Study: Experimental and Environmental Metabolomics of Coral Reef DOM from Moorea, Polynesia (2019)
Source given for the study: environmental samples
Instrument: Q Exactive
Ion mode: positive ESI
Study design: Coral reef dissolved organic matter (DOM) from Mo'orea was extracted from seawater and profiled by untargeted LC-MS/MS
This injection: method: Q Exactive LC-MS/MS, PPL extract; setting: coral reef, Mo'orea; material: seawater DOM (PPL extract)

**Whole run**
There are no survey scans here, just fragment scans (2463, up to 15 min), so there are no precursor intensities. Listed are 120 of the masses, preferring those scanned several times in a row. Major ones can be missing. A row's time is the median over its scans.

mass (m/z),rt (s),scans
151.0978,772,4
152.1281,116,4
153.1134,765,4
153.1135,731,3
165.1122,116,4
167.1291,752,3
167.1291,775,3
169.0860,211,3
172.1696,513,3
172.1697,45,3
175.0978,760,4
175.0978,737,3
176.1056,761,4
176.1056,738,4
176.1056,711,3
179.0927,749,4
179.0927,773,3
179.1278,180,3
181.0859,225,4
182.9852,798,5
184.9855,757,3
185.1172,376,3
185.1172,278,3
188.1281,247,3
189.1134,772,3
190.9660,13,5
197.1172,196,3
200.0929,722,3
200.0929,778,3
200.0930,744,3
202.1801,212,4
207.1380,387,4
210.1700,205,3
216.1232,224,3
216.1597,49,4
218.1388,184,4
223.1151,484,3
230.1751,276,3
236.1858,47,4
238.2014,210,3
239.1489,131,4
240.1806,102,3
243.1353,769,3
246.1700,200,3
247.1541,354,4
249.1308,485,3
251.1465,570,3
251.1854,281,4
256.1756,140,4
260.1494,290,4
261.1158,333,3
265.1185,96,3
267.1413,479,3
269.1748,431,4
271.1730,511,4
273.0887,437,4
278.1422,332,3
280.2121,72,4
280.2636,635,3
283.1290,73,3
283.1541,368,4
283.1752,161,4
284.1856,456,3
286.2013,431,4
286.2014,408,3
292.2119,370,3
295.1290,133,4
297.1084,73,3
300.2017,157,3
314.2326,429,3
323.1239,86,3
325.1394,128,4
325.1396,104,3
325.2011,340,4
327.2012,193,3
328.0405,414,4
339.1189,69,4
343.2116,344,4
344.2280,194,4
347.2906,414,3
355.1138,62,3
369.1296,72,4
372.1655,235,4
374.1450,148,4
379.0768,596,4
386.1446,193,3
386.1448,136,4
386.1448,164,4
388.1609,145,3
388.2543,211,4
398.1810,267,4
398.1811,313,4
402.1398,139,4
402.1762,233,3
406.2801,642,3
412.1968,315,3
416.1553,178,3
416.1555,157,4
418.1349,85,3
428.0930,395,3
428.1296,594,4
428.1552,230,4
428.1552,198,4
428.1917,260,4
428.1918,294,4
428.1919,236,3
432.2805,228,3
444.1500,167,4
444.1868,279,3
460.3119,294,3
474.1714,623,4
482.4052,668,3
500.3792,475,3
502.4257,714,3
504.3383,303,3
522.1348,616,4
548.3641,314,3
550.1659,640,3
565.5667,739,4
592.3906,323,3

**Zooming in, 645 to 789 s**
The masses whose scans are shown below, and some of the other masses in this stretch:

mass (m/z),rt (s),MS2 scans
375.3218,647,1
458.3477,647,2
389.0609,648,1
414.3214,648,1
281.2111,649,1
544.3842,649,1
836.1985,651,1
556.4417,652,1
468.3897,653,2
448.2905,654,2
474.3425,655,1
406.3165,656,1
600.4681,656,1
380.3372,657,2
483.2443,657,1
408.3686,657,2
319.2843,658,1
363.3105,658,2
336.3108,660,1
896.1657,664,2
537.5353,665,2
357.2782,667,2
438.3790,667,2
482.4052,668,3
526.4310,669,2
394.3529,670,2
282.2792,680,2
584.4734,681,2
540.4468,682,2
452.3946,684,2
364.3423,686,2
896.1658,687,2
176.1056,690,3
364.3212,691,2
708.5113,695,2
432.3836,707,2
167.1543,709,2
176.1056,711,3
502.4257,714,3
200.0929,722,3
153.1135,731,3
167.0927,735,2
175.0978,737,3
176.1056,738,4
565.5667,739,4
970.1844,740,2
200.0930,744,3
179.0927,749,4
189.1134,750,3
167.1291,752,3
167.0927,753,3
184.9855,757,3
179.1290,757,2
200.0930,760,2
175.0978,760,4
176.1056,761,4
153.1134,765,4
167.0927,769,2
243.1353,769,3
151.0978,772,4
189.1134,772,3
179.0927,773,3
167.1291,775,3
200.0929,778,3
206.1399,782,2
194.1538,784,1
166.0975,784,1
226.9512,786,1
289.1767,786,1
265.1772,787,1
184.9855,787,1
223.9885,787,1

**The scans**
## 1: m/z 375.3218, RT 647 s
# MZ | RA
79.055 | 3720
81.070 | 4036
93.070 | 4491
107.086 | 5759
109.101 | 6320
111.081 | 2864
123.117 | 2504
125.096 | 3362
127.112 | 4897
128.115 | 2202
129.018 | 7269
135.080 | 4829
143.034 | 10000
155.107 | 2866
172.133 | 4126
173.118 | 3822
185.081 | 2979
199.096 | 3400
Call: Tentative composition C20H43N2O4+. This ion alone may not settle the call.
Fragment ions: 79.055 = C6H7+ | 81.070 = C6H9+ | 93.070 = C7H9+ | 107.086 = C8H11+ | 109.101 = C8H13+ | 111.081 = C7H11O+ | 123.117 = C9H15+ | 125.096 = C8H13O+ | 127.112 = C8H15O+ | 129.018 = C5H5O4+ | 135.080 = C9H11O+ | 143.034 = C6H7O4+ | 155.107 = C9H15O2+ | 172.133 = C9H18NO2+ | 173.118 = C9H17O3+ | 185.081 = C9H13O4+ | 199.096 = C10H15O4+

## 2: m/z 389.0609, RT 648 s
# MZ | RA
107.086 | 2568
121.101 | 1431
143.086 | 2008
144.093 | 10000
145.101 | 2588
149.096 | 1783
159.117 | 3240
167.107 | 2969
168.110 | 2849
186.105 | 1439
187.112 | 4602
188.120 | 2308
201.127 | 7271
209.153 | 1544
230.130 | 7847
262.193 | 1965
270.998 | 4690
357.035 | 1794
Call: Formula candidates: C17H18BrN4O2+, score 0.32; C20H18ClO4S+, score 0.20. Neutral losses: CH4O to 357.035. Small ions: 167.107 C10H15O2+, 159.117 C12H15+, 149.096 C10H13O+, 145.101 C11H13+, 143.086 C11H11+, 107.086 C8H11+.

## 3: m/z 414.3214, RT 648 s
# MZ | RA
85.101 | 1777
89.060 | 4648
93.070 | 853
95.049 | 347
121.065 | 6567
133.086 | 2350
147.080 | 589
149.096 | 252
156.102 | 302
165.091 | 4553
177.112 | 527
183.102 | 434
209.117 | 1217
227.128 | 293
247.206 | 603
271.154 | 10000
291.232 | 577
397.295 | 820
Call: Likely formula C23H40O5 ([M+NH4]+, ion C23H44NO5+).
Fragment ions: 85.101 = C6H13+ | 93.070 = C7H9+ | 121.065 = C8H9O+ | 147.080 = C10H11O+ | 165.091 = C10H13O2+ | 183.102 = C10H15O3+ | 209.117 = C12H17O3+ | 271.154 = C14H23O5+ | 397.295 = C23H41O5+

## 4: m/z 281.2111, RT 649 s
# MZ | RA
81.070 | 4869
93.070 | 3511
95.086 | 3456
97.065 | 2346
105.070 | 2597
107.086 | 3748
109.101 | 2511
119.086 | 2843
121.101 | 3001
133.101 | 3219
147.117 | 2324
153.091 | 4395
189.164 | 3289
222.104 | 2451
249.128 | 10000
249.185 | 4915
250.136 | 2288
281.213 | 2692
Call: The ion is C17H29O3+.
Fragment ions: 81.070 = C6H9+ | 93.070 = C7H9+ | 95.086 = C7H11+ | 97.065 = C6H9O+ | 105.070 = C8H9+ | 107.086 = C8H11+ | 109.101 = C8H13+ | 119.086 = C9H11+ | 133.101 = C10H13+ | 147.117 = C11H15+ | 153.091 = C9H13O2+ | 189.164 = C14H21+ | 249.185 = C16H25O2+ | 281.213 = C17H29O3+ (precursor)

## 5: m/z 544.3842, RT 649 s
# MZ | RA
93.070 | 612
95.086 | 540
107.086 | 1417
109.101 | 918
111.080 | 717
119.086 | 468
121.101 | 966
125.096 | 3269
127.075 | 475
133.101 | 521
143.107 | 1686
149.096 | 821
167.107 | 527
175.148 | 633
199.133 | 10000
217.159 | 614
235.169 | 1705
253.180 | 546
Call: Likely formula C29H50O8 ([M+NH4]+, ion C29H54NO8+).
Fragment ions: 93.070 = C7H9+ | 95.086 = C7H11+ | 107.086 = C8H11+ | 109.101 = C8H13+ | 111.080 = C7H11O+ | 119.086 = C9H11+ | 125.096 = C8H13O+ | 127.075 = C7H11O2+ | 133.101 = C10H13+ | 143.107 = C8H15O2+ | 149.096 = C10H13O+ | 167.107 = C10H15O2+ | 175.148 = C13H19+ | 199.133 = C11H19O3+ | 217.159 = C15H21O+ | 235.169 = C15H23O2+ | 253.180 = C15H25O3+

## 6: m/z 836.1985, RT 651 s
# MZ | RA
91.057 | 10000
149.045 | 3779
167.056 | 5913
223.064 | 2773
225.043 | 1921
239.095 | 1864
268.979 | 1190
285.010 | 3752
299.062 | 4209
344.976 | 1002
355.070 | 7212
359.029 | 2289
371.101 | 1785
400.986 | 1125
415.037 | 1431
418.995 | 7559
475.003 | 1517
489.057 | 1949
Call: Likely siloxane background ion.

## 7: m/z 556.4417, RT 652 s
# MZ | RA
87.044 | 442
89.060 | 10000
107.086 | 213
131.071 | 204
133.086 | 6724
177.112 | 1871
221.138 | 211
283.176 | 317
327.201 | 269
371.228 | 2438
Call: [M+NH4]+ of C28H58O9; probably Octaethylene glycol monododecyl ether, CCCCCCCCCCCCOCCOCCOCCOCCOCCOCCOCCOCCO or a near isomer. Likely class: Organooxygen compounds.
Fragment ions: 87.044 = C4H7O2+ | 89.060 = C4H9O2+ | 133.086 = C6H13O3+ | 177.112 = C8H17O4+ | 371.228 = C16H35O9+

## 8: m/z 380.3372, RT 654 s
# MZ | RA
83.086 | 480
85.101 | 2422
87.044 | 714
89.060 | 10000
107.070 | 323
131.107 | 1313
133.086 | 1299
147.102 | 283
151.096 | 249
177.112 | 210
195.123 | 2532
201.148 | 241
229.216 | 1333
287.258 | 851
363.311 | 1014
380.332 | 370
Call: 3,6,9,12-Tetraoxatetracosan-1-ol, CCCCCCCCCCCCOCCOCCOCCOCCO or a close isomer (C20H42O5, [M+NH4]+). Likely class: Organooxygen compounds.
Fragment ions: 83.086 = C6H11+ | 85.101 = C6H13+ | 87.044 = C4H7O2+ | 131.107 = C7H15O2+ | 195.123 = C8H19O5+ | 287.258 = C17H35O3+ | 363.311 = C20H43O5+
Possible structures for C20H42O5 [M+NH4]+ (probability): 3,6,9,12-Tetraoxatetracosan-1-ol, CCCCCCCCCCCCOCCOCCOCCOCCO: 0.33 | CCCCCCCCCCOCCOCCOCC(C)OCC(C)O (in silico): 0.07 | something else: 0.60

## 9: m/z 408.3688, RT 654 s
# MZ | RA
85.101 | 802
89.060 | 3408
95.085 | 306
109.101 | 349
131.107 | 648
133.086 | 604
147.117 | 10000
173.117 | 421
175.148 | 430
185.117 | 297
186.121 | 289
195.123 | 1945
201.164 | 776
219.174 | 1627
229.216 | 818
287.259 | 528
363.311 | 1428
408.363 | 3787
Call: Tentative composition C22H50NO5+.
Fragment ions: 85.101 = C6H13+ | 131.107 = C7H15O2+ | 147.117 = C11H15+ | 173.117 = C9H17O3+ | 175.148 = C13H19+ | 195.123 = C8H19O5+ | 201.164 = C15H21+ | 219.174 = C15H23O+ | 363.311 = C20H43O5+
Possible structures for C22H46O5 [M+NH4]+ (probability): 2-[2-[2-(2-tetradecoxyethoxy)ethoxy]ethoxy]ethanol, CCCCCCCCCCCCCCOCCOCCOCCOCCO: 0.27 | something else: 0.73

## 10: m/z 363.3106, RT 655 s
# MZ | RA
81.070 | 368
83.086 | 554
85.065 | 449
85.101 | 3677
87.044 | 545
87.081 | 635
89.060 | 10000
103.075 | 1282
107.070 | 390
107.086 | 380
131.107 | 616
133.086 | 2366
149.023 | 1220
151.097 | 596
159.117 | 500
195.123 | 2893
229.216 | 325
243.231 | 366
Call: Elutes with scan 8, and the two masses fit one molecule, C20H42O5, as [M+NH4]+ there and [M+H]+ here. Tentatively 3,6,9,12-Tetraoxatetracosan-1-ol, CCCCCCCCCCCCOCCOCCOCCOCCO or a related isomer (C20H42O5, [M+H]+). Likely class: Organooxygen compounds.
Fragment ions: 83.086 = C6H11+ | 85.065 = C5H9O+ | 85.101 = C6H13+ | 87.044 = C4H7O2+ | 87.081 = C5H11O+ | 103.075 = C5H11O2+ | 131.107 = C7H15O2+ | 151.097 = C6H15O4+ | 159.117 = C12H15+ | 195.123 = C8H19O5+
Possible structures for C20H42O5 [M+H]+ (probability): 3,6,9,12-Tetraoxatetracosan-1-ol, CCCCCCCCCCCCOCCOCCOCCOCCO: 0.29 | 2-[2-[2-[2-(3-methylundecoxy)ethoxy]ethoxy]ethoxy]ethanol, CCCCCCCCC(C)CCOCCOCCOCCOCCO: 0.03 | something else: 0.68

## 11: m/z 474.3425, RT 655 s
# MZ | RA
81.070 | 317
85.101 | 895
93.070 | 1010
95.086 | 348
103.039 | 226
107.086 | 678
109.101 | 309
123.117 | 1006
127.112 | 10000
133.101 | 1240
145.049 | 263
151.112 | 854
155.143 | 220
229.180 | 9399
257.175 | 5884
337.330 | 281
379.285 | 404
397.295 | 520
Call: Tentative composition C25H48NO7+.
Fragment ions: 85.101 = C6H13+ | 93.070 = C7H9+ | 107.086 = C8H11+ | 123.117 = C9H15+ | 127.112 = C8H15O+ | 133.101 = C10H13+ | 151.112 = C10H15O+ | 229.180 = C13H25O3+ | 257.175 = C14H25O4+ | 379.285 = C23H39O4+ | 397.295 = C23H41O5+

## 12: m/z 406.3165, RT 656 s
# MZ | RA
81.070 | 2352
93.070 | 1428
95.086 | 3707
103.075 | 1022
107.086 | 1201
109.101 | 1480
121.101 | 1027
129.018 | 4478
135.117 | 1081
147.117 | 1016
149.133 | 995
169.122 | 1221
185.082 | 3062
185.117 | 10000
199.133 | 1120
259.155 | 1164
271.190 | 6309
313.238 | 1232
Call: Tentative composition C21H44NO6+.
Fragment ions: 81.070 = C6H9+ | 93.070 = C7H9+ | 95.086 = C7H11+ | 103.075 = C5H11O2+ | 107.086 = C8H11+ | 109.101 = C8H13+ | 129.018 = C5H5O4+ | 135.117 = C10H15+ | 147.117 = C11H15+ | 149.133 = C11H17+ | 169.122 = C10H17O2+ | 185.082 = C9H13O4+ | 185.117 = C10H17O3+ | 199.133 = C11H19O3+ | 313.238 = C18H33O4+

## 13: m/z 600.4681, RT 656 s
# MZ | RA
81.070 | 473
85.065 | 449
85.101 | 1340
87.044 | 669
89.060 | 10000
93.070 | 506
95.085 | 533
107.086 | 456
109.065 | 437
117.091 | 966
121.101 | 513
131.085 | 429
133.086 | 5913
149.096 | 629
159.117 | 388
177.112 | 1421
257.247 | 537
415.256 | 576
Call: Tentatively Polidocanol, CCCCCCCCCCCCOCCOCCOCCOCCOCCOCCOCCOCCOCCO or a related isomer (C30H62O10, [M+NH4]+). This scan alone may not settle the call.
Fragment ions: 81.070 = C6H9+ | 85.065 = C5H9O+ | 85.101 = C6H13+ | 87.044 = C4H7O2+ | 89.060 = C4H9O2+ | 93.070 = C7H9+ | 95.085 = C7H11+ | 107.086 = C8H11+ | 109.065 = C7H9O+ | 117.091 = C6H13O2+ | 131.085 = C10H11+ | 133.086 = C6H13O3+ | 149.096 = C10H13O+ | 177.112 = C8H17O4+ | 257.247 = C16H33O2+

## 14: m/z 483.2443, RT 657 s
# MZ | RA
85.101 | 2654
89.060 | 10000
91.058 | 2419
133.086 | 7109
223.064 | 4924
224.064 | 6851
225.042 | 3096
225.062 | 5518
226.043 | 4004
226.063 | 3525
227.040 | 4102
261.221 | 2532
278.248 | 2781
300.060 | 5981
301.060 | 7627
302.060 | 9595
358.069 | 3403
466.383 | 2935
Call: Small ions: 133.086 C6H13O3+, 89.060 C4H9O2+, 85.101 C6H13+.

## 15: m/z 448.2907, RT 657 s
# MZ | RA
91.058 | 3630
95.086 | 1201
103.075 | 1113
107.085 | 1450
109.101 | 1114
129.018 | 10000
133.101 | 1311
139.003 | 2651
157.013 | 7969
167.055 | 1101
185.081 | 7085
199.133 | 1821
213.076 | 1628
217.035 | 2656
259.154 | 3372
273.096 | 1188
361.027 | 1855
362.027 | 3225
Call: Tentative composition C22H42NO8+.
Fragment ions: 95.086 = C7H11+ | 103.075 = C5H11O2+ | 107.085 = C8H11+ | 109.101 = C8H13+ | 129.018 = C5H5O4+ | 133.101 = C10H13+ | 157.013 = C6H5O5+ | 167.055 = C5H11O6+ | 185.081 = C9H13O4+ | 199.133 = C11H19O3+ | 213.076 = C10H13O5+ | 217.035 = C8H9O7+ | 259.154 = C13H23O5+

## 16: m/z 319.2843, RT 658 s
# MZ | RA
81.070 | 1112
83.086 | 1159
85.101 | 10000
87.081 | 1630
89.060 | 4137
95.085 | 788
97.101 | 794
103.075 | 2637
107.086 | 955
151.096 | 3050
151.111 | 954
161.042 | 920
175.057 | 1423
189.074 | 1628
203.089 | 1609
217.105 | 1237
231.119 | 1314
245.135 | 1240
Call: Tentatively Triethylene Glycol Monododecyl Ether, CCCCCCCCCCCCOCCOCCOCCO or a related isomer (C18H38O4, [M+H]+).
Fragment ions: 81.070 = C6H9+ | 83.086 = C6H11+ | 85.101 = C6H13+ | 87.081 = C5H11O+ | 95.085 = C7H11+ | 97.101 = C7H13+ | 103.075 = C5H11O2+ | 107.086 = C8H11+ | 151.096 = C6H15O4+ | 151.111 = C10H15O+

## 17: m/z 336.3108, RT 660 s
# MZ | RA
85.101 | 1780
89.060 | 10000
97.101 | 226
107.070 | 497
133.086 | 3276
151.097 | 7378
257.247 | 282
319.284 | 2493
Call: Elutes with scan 16, and the two masses fit one molecule, C18H38O4, as [M+H]+ there and [M+NH4]+ here. [M+NH4]+ of C18H38O4; probably Triethylene Glycol Monododecyl Ether, CCCCCCCCCCCCOCCOCCOCCO or a near isomer. Likely class: Organooxygen compounds.
Fragment ions: 85.101 = C6H13+ | 107.070 = C4H11O3+ | 151.097 = C6H15O4+ | 319.284 = C18H39O4+

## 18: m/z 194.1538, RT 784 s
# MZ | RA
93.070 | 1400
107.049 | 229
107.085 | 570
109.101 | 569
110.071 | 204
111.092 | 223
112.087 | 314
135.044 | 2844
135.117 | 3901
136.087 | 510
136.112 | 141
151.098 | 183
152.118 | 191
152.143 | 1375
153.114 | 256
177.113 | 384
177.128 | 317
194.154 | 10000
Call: Likely formula C12H19NO ([M+H]+, ion C12H20NO+).
Fragment ions: 93.070 = C7H9+ | 107.049 = C7H7O+ | 107.085 = C8H11+ | 109.101 = C8H13+ | 135.117 = C10H15+ | 152.143 = C10H18N+ | 177.128 = C12H17O+ | 194.154 = C12H20NO+ (precursor)

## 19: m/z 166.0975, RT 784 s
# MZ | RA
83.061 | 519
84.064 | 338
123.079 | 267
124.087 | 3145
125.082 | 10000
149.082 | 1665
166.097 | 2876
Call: Likely formula C8H11N3O ([M+H]+, ion C8H12N3O+).

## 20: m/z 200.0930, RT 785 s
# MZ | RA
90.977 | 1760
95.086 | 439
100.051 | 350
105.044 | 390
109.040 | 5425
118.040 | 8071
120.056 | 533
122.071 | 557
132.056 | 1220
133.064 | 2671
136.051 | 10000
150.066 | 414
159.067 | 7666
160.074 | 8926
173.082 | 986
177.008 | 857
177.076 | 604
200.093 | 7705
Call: The ion is C10H10N5+.
Fragment ions: 118.040 = C6H4N3+ | 120.056 = C6H6N3+ | 122.071 = C6H8N3+ | 132.056 = C7H6N3+ | 133.064 = C7H7N3+• | 159.067 = C8H7N4+ | 160.074 = C8H8N4+• | 173.082 = C9H9N4+ | 200.093 = C10H10N5+ (precursor)

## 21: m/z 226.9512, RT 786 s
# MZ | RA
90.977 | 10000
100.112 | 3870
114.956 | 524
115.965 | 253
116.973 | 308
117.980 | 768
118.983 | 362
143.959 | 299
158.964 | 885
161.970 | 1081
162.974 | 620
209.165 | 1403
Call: Likely salt cluster ion. This scan alone may not settle the call.

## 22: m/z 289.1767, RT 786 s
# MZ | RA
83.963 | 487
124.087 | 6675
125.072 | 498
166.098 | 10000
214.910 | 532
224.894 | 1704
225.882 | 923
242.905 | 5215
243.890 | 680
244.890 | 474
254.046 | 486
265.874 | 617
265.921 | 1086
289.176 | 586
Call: Likely formula C14H20N6O ([M+H]+, ion C14H21N6O+). This scan alone may not settle the call.
Fragment ions: 124.087 = C6H10N3+ | 125.072 = C6H9N2O+ | 166.098 = C8H12N3O+ | 289.176 = C14H21N6O+ (precursor)

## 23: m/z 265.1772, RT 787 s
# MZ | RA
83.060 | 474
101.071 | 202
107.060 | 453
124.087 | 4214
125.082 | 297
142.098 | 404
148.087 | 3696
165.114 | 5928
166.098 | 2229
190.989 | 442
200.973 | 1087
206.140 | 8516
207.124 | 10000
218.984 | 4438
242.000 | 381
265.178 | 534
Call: Formula candidates: C12H21N6O+, score 0.25. Small ions: 166.098 C8H12N3O+, 165.114 C8H13N4+, 148.087 C8H10N3+, 124.087 C6H10N3+.

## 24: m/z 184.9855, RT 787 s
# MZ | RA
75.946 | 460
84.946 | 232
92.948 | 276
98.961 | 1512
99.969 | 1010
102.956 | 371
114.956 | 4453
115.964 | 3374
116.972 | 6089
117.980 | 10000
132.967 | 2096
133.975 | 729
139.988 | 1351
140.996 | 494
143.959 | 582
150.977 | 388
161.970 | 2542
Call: Likely inorganic or metal-containing ion.

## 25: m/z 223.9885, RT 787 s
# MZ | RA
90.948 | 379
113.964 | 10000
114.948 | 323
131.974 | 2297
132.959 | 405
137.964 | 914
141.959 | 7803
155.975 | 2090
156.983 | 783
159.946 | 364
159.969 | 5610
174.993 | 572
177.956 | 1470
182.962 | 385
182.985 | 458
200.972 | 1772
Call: Likely inorganic or metal-containing ion.

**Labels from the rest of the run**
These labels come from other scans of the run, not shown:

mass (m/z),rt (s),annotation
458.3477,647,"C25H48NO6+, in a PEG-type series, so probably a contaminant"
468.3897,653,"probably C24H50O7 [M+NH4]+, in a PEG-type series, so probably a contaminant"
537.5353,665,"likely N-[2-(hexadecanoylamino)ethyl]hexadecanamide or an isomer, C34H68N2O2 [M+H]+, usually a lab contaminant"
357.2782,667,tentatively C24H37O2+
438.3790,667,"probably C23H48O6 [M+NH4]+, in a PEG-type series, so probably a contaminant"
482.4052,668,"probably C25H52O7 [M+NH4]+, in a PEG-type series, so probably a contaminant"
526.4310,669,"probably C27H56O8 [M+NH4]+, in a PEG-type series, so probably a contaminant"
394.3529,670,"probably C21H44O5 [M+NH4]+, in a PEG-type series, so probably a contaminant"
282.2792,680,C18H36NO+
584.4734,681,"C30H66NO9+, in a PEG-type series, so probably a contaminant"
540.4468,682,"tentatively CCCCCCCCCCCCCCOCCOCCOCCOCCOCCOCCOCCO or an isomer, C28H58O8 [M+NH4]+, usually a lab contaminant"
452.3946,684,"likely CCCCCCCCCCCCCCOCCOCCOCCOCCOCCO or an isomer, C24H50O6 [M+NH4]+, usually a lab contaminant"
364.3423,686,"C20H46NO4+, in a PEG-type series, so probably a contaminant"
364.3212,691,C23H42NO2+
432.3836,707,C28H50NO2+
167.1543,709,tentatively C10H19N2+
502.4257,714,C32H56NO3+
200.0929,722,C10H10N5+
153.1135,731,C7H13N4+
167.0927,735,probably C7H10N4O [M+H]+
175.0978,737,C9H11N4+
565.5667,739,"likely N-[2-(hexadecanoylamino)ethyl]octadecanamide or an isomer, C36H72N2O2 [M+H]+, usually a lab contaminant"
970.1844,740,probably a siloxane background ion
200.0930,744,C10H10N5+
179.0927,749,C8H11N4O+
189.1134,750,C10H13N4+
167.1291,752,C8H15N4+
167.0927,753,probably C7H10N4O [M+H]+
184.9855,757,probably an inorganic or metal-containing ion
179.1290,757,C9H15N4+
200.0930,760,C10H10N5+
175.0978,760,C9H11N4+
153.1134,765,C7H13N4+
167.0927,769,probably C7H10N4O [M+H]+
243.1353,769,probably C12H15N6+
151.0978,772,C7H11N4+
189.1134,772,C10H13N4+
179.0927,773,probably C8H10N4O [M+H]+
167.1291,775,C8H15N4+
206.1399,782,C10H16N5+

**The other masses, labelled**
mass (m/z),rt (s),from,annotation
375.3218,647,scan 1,tentatively C20H43N2O4+
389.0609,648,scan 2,no label
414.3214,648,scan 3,"probably C23H40O5 [M+NH4]+, in a PEG-type series, so probably a contaminant"
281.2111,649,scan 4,C17H29O3+
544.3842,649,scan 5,probably C29H50O8 [M+NH4]+
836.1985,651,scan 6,probably a siloxane background ion
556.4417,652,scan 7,"likely Octaethylene glycol monododecyl ether or an isomer, C28H58O9 [M+NH4]+, usually a lab contaminant"
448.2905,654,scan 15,tentatively C22H42NO8+
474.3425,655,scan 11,tentatively C25H48NO7+
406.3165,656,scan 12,tentatively C21H44NO6+
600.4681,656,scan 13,"tentatively Polidocanol or an isomer, C30H62O10 [M+NH4]+, usually a lab contaminant"
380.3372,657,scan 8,"3,6,9,12-Tetraoxatetracosan-1-ol or an isomer, C20H42O5 [M+NH4]+, usually a lab contaminant"
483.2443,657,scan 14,no label
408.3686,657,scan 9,"tentatively C22H50NO5+, in a PEG-type series, so probably a contaminant"
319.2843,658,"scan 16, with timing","probably [M+H]+ of the molecule that gives 336.3108 (likely Triethylene Glycol Monododecyl Ether or an isomer), usually a lab contaminant"
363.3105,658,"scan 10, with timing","probably [M+H]+ of the molecule that gives 380.3372 (3,6,9,12-Tetraoxatetracosan-1-ol or an isomer), usually a lab contaminant"
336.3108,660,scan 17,"likely Triethylene Glycol Monododecyl Ether or an isomer, C18H38O4 [M+NH4]+, usually a lab contaminant"
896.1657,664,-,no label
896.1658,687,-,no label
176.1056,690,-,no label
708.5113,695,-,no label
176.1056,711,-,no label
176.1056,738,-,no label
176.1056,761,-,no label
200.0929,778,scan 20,C10H10N5+
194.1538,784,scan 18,probably C12H19NO [M+H]+
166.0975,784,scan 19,probably C8H11N3O [M+H]+
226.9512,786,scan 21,probably a salt cluster ion
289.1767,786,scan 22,probably C14H20N6O [M+H]+
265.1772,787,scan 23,no label
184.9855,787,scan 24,probably an inorganic or metal-containing ion
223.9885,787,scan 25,probably an inorganic or metal-containing ion

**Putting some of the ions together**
- At 657 s, 2 masses probably come from one molecule, 3,6,9,12-Tetraoxatetracosan-1-ol or an isomer (C20H42O5), usually a lab contaminant: 380.3372 [M+NH4]+ and 363.3105 [M+H]+.
- At 660 s, 2 masses probably come from one molecule, likely Triethylene Glycol Monododecyl Ether or an isomer (C18H38O4), usually a lab contaminant: 336.3108 [M+NH4]+ and 319.2843 [M+H]+.